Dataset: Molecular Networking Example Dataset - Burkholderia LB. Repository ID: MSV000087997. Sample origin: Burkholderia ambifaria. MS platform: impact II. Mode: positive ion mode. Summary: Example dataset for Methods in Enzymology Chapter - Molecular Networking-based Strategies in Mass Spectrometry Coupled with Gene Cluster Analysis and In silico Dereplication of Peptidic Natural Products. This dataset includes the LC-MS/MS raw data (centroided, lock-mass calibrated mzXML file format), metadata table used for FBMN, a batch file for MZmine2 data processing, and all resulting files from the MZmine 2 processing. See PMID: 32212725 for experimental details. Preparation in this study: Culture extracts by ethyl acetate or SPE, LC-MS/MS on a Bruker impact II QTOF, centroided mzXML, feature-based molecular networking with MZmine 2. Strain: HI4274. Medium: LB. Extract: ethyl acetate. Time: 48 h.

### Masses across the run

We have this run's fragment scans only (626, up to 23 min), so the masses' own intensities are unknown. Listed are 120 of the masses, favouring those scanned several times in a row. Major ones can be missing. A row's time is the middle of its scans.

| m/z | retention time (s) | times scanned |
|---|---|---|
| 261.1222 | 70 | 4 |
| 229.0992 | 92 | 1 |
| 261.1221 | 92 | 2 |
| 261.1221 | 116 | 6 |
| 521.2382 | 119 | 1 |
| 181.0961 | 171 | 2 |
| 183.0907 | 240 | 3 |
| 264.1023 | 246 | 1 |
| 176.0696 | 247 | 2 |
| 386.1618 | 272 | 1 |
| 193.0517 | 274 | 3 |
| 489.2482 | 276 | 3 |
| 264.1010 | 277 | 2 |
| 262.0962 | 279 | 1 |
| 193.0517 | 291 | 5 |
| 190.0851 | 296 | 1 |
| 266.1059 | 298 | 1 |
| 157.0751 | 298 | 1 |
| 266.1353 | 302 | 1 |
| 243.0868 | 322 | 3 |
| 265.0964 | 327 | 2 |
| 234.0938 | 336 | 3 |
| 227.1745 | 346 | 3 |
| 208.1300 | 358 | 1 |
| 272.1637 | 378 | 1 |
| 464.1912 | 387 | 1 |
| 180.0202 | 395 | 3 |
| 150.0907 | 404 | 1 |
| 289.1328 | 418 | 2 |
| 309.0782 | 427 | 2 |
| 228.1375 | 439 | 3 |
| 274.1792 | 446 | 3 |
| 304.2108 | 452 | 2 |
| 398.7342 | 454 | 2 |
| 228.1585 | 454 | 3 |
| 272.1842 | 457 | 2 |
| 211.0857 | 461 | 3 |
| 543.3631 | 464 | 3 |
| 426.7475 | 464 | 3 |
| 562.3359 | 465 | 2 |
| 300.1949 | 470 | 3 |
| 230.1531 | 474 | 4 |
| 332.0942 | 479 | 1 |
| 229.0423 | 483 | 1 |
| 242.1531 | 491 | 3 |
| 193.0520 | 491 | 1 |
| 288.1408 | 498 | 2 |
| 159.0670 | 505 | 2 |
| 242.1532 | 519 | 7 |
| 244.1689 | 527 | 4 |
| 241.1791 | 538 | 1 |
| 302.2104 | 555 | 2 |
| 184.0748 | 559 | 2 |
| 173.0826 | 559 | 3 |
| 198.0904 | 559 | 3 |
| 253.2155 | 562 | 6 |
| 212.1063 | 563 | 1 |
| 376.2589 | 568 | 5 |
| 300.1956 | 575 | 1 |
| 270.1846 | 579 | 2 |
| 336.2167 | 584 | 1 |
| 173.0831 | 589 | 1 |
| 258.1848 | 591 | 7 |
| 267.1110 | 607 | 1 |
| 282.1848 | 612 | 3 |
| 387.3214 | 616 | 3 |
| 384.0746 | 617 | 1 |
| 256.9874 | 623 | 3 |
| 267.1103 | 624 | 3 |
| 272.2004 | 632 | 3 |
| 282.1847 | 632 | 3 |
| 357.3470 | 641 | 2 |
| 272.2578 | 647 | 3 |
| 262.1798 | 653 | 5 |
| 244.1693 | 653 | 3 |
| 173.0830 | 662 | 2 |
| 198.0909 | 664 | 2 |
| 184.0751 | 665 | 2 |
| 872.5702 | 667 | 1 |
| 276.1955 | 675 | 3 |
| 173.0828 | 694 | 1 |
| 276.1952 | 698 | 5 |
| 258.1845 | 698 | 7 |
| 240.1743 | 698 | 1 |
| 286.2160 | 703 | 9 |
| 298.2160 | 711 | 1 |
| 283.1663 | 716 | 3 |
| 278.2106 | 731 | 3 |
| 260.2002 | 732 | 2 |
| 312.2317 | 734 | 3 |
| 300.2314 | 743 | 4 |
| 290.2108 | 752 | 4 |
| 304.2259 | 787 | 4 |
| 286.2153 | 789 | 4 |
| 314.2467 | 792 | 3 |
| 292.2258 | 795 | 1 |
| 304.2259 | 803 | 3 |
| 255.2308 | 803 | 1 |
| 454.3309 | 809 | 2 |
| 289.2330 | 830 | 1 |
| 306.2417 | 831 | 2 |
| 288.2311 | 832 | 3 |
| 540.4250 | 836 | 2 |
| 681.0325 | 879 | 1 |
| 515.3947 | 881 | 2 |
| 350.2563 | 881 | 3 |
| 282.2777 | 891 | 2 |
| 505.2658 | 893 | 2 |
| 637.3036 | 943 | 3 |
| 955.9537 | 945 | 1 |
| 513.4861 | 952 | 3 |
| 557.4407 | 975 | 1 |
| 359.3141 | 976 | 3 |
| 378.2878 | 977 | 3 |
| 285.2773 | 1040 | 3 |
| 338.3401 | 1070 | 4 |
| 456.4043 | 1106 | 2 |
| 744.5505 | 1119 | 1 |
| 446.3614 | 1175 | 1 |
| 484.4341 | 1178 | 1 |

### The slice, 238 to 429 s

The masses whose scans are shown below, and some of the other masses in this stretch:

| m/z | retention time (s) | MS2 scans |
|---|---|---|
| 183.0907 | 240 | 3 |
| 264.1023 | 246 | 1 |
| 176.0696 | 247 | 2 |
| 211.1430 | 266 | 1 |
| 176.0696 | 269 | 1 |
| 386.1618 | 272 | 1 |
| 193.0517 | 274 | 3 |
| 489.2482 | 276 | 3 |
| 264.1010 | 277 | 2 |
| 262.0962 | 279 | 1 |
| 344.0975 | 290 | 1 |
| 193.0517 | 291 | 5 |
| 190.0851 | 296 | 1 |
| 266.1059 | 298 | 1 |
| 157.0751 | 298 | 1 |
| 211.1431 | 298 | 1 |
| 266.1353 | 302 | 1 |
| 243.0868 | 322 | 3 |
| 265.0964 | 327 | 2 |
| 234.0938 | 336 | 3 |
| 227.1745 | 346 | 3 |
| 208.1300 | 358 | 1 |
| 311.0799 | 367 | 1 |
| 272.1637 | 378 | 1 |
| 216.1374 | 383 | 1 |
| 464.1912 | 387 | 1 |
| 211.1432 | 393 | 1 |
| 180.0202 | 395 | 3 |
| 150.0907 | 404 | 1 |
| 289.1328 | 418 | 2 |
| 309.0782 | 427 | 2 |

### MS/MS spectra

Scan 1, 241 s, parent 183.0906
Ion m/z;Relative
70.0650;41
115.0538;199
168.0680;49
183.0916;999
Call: C12H11N2+; most likely C12H10N2 as [M+H]+. No structure assigned.
Peaks: 183.0916: precursor | 168.0680: C11H8N2+• | 115.0538: C9H7+
Structure candidates for C12H10N2 [M+H]+, most likely first: Harman, Cc1nccc2c1[nH]c1ccccc12: 0.44 | Marinoquinoline A, Cc1nc2ccccc2c2cc[nH]c12: 0.11 | Marinoquinoline J, Cn1cc2nccc-2c2ccccc21: 0.05 | not listed: 0.40

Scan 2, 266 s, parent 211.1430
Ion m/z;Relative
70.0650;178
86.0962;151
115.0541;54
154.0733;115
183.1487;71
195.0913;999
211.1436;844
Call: Composition C11H19N2O2+; not identified further.

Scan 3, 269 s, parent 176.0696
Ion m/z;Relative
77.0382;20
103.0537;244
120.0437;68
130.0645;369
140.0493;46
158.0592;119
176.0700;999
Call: C10H10NO2+; most likely C10H9NO2 as [M+H]+. No structure assigned.
Peaks: 176.0700: precursor | 158.0592: C10H8NO+ | 140.0493: C10H6N+ | 130.0645: C9H8N+ | 120.0437: C7H6NO+ | 103.0537: C8H7+ | 77.0382: C6H5+
Structure candidates for C10H9NO2 [M+H]+, most likely first: 4-hydroxy-3-methyl-1H-quinolin-2-one, Cc1c(O)c2ccccc2[nH]c1=O: 0.35 | 7-hydroxy-8-methyl-1H-quinolin-2-one, Cc1c(O)ccc2ccc(=O)[nH]c12: 0.03 | not listed: 0.62

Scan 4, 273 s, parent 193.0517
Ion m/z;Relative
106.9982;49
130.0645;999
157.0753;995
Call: C10H10ClN2+; most likely C10H9ClN2 as [M+H]+. No structure assigned.
Peaks: 157.0753: C10H9N2+ | 130.0645: C9H8N+

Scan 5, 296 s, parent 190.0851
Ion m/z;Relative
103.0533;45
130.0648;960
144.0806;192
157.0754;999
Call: C11H12NO2+; most likely C11H11NO2 as [M+H]+. No structure assigned.
Peaks: 144.0806: C10H10N+ | 130.0648: C9H8N+ | 103.0533: C8H7+
Structure candidates for C11H11NO2 [M+H]+, most likely first: Indole-3-propionic acid, O=C(O)CCc1c[nH]c2ccccc12: 0.32 | not listed: 0.68

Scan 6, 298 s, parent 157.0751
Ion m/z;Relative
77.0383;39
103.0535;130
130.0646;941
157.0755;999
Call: C10H9N2+; most likely C10H8N2 as [M+H]+. No structure assigned.
Peaks: 157.0755: precursor | 130.0646: C9H8N+ | 103.0535: C8H7+ | 77.0383: C6H5+

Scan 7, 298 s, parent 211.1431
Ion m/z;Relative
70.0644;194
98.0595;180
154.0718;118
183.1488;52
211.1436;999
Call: [M+H]+ of C11H18N2O2; a weak lead is Cyclo(proline-leucine), CC(C)CC1NC(=O)C2CCCN2C1=O or something close to it. Likely class: Carboxylic acids and derivatives.
Peaks: 211.1436: precursor | 183.1488: C10H19N2O+ | 98.0595: C5H8NO+ | 70.0644: C4H8N+

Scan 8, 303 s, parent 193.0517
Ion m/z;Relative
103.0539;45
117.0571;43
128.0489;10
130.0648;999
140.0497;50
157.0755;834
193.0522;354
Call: C10H10ClN2+; most likely C10H9ClN2 as [M+H]+. No structure assigned.
Peaks: 193.0522: precursor | 157.0755: C10H9N2+ | 130.0648: C9H8N+ | 103.0539: C8H7+

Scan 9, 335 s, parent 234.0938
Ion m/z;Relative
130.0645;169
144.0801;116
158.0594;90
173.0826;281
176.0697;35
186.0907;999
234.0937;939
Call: C13H16NOS+; most likely C13H15NOS as [M+H]+. No structure assigned. Likely class: Quinolines and derivatives.
Peaks: 234.0937: precursor | 186.0907: C12H12NO+ | 173.0826: C11H11NO+• | 158.0594: C10H8NO+ | 144.0801: C10H10N+ | 130.0645: C9H8N+
Structure candidates for C13H15NOS [M+H]+, most likely first: CSCCc1cc(=O)c2ccccc2n1C (in silico): 0.08 | CSCCc1nc2ccccc2c(O)c1C (in silico): 0.04 | not listed: 0.88

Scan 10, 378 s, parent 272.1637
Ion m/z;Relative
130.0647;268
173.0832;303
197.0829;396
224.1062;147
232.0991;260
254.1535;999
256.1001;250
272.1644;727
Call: C17H22NO2+; most likely C17H21NO2 as [M+H]+. No structure assigned.
Peaks: 272.1644: precursor | 254.1535: C17H20NO+ | 224.1062: C15H14NO+ | 197.0829: C13H11NO+• | 173.0832: C11H11NO+• | 130.0647: C9H8N+

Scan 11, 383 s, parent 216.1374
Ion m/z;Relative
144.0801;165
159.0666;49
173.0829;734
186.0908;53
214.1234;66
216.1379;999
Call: [M+H]+ of C14H17NO; best candidate, uncertain: 2-butyl-3-methyl-1H-quinolin-4-one, CCCCc1[nH]c2ccccc2c(=O)c1C. Likely class: Quinolines and derivatives.
Peaks: 216.1379: precursor | 186.0908: C12H12NO+ | 173.0829: C11H11NO+• | 144.0801: C10H10N+
Structure candidates for C14H17NO [M+H]+, most likely first: 2-butyl-3-methyl-1H-quinolin-4-one, CCCCc1[nH]c2ccccc2c(=O)c1C: 0.68 | not listed: 0.32

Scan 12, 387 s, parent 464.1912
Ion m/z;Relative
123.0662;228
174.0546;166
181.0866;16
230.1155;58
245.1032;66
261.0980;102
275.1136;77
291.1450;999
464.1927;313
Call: Best ion formula, uncertain: C24H26N5O5+.
Peaks: 464.1927: precursor | 291.1450: C14H19N4O3+ | 275.1136: C13H15N4O3+ | 261.0980: C12H13N4O3+ | 245.1032: C12H13N4O2+ | 174.0546: C10H8NO2+ | 123.0662: C5H7N4+

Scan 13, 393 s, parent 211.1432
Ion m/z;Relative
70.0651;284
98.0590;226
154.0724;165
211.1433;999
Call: [M+H]+ of C11H18N2O2; a weak lead is Cyclo(proline-leucine), CC(C)CC1NC(=O)C2CCCN2C1=O or something close to it.
Peaks: 211.1433: precursor | 154.0724: C7H10N2O2+• | 98.0590: C5H8NO+ | 70.0651: C4H8N+
Structure candidates for C11H18N2O2 [M+H]+, most likely first: Cyclo(proline-leucine), CC(C)CC1NC(=O)C2CCCN2C1=O: 0.44 | not listed: 0.56

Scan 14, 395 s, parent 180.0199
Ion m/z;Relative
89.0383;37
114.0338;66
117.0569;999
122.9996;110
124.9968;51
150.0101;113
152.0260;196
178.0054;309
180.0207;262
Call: C9H7ClNO+; most likely C9H6ClNO as [M+H]+. No structure assigned. Likely class: Indoles and derivatives.
Peaks: 180.0207: precursor | 152.0260: C8H7ClN+ | 150.0101: C8H5ClN+ | 122.9996: C7H4Cl+ | 117.0569: C8H7N+•
Structure candidates for C9H6ClNO [M+H]+, most likely first: 5-Chloroindole-3-carboxaldehyde, O=Cc1c[nH]c2ccc(Cl)cc12: 0.13 | 6-chloro-1H-indole-3-carbaldehyde, O=Cc1c[nH]c2cc(Cl)ccc12: 0.08 | 4-chloro-1H-indole-3-carbaldehyde, O=Cc1c[nH]c2cccc(Cl)c12: 0.04 | 2-chloro-1H-indole-3-carbaldehyde, O=Cc1c(Cl)[nH]c2ccccc12: 0.03 | not listed: 0.72

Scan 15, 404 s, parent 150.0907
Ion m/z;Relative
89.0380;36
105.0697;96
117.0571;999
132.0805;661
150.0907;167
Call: C9H12NO+; most likely C9H11NO as [M+H]+. No structure assigned.
Peaks: 150.0907: precursor | 132.0805: C9H10N+ | 117.0571: C8H7N+• | 105.0697: C8H9+
Structure candidates for C9H11NO [M+H]+, most likely first: Cathinone, CC(N)C(=O)c1ccccc1: 0.36 | 2-amino-1-(4-methylphenyl)ethanone, Cc1ccc(C(=O)CN)cc1: 0.05 | 2-(methylamino)-1-phenylethanone, CNCC(=O)c1ccccc1: 0.04 | not listed: 0.55

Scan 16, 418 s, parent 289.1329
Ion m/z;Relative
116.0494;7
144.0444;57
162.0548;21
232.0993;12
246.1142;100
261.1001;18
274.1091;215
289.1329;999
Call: C19H17N2O+; most likely C19H16N2O as [M+H]+. No structure assigned.
Peaks: 289.1329: precursor | 274.1091: C18H14N2O+• | 261.1001: C17H13N2O+ | 246.1142: C17H14N2+• | 144.0444: C9H6NO+

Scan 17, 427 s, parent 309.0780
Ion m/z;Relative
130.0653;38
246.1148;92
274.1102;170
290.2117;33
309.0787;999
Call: Best ion formula, uncertain: C18H14ClN2O+.
Peaks: 309.0787: precursor | 274.1102: C18H14N2O+• | 246.1148: C17H14N2+• | 130.0653: C9H8N+

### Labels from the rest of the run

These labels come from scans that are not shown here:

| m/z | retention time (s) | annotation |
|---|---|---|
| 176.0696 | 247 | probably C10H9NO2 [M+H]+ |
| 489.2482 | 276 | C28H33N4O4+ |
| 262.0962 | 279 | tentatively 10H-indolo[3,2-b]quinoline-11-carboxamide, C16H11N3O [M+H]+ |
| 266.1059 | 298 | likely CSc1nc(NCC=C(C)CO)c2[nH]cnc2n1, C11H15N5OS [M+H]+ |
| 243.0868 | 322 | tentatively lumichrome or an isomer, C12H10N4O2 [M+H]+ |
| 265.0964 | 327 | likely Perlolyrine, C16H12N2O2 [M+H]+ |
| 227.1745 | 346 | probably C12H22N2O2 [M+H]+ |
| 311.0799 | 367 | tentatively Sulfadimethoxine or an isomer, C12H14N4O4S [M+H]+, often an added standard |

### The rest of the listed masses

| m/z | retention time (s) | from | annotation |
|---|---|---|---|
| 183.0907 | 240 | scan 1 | probably C12H10N2 [M+H]+ |
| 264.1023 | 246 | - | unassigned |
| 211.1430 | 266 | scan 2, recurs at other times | probably C11H19N2O2+ (perhaps background, or a peak's tail) |
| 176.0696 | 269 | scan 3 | probably C10H9NO2 [M+H]+ |
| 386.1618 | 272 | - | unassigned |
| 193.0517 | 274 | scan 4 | probably C10H9ClN2 [M+H]+ |
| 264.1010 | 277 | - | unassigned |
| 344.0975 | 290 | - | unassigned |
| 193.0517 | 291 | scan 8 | probably C10H9ClN2 [M+H]+ |
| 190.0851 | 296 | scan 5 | probably C11H11NO2 [M+H]+ |
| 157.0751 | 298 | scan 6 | probably C10H8N2 [M+H]+ |
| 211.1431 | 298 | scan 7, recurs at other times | tentatively Cyclo(proline-leucine) or an isomer, C11H18N2O2 [M+H]+ (perhaps background, or a peak's tail) |
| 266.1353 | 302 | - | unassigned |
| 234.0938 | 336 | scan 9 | probably C13H15NOS [M+H]+ |
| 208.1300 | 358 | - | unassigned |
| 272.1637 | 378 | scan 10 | probably C17H21NO2 [M+H]+ |
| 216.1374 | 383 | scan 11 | tentatively 2-butyl-3-methyl-1H-quinolin-4-one, C14H17NO [M+H]+ |
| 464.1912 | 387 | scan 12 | tentatively C24H26N5O5+ |
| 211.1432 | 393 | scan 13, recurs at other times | tentatively Cyclo(proline-leucine) or an isomer, C11H18N2O2 [M+H]+ (perhaps background, or a peak's tail) |
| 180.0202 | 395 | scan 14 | probably C9H6ClNO [M+H]+ |
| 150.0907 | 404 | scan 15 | probably C9H11NO [M+H]+ |
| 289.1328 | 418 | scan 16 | probably C19H16N2O [M+H]+ |
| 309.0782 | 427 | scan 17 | tentatively C18H14ClN2O+ |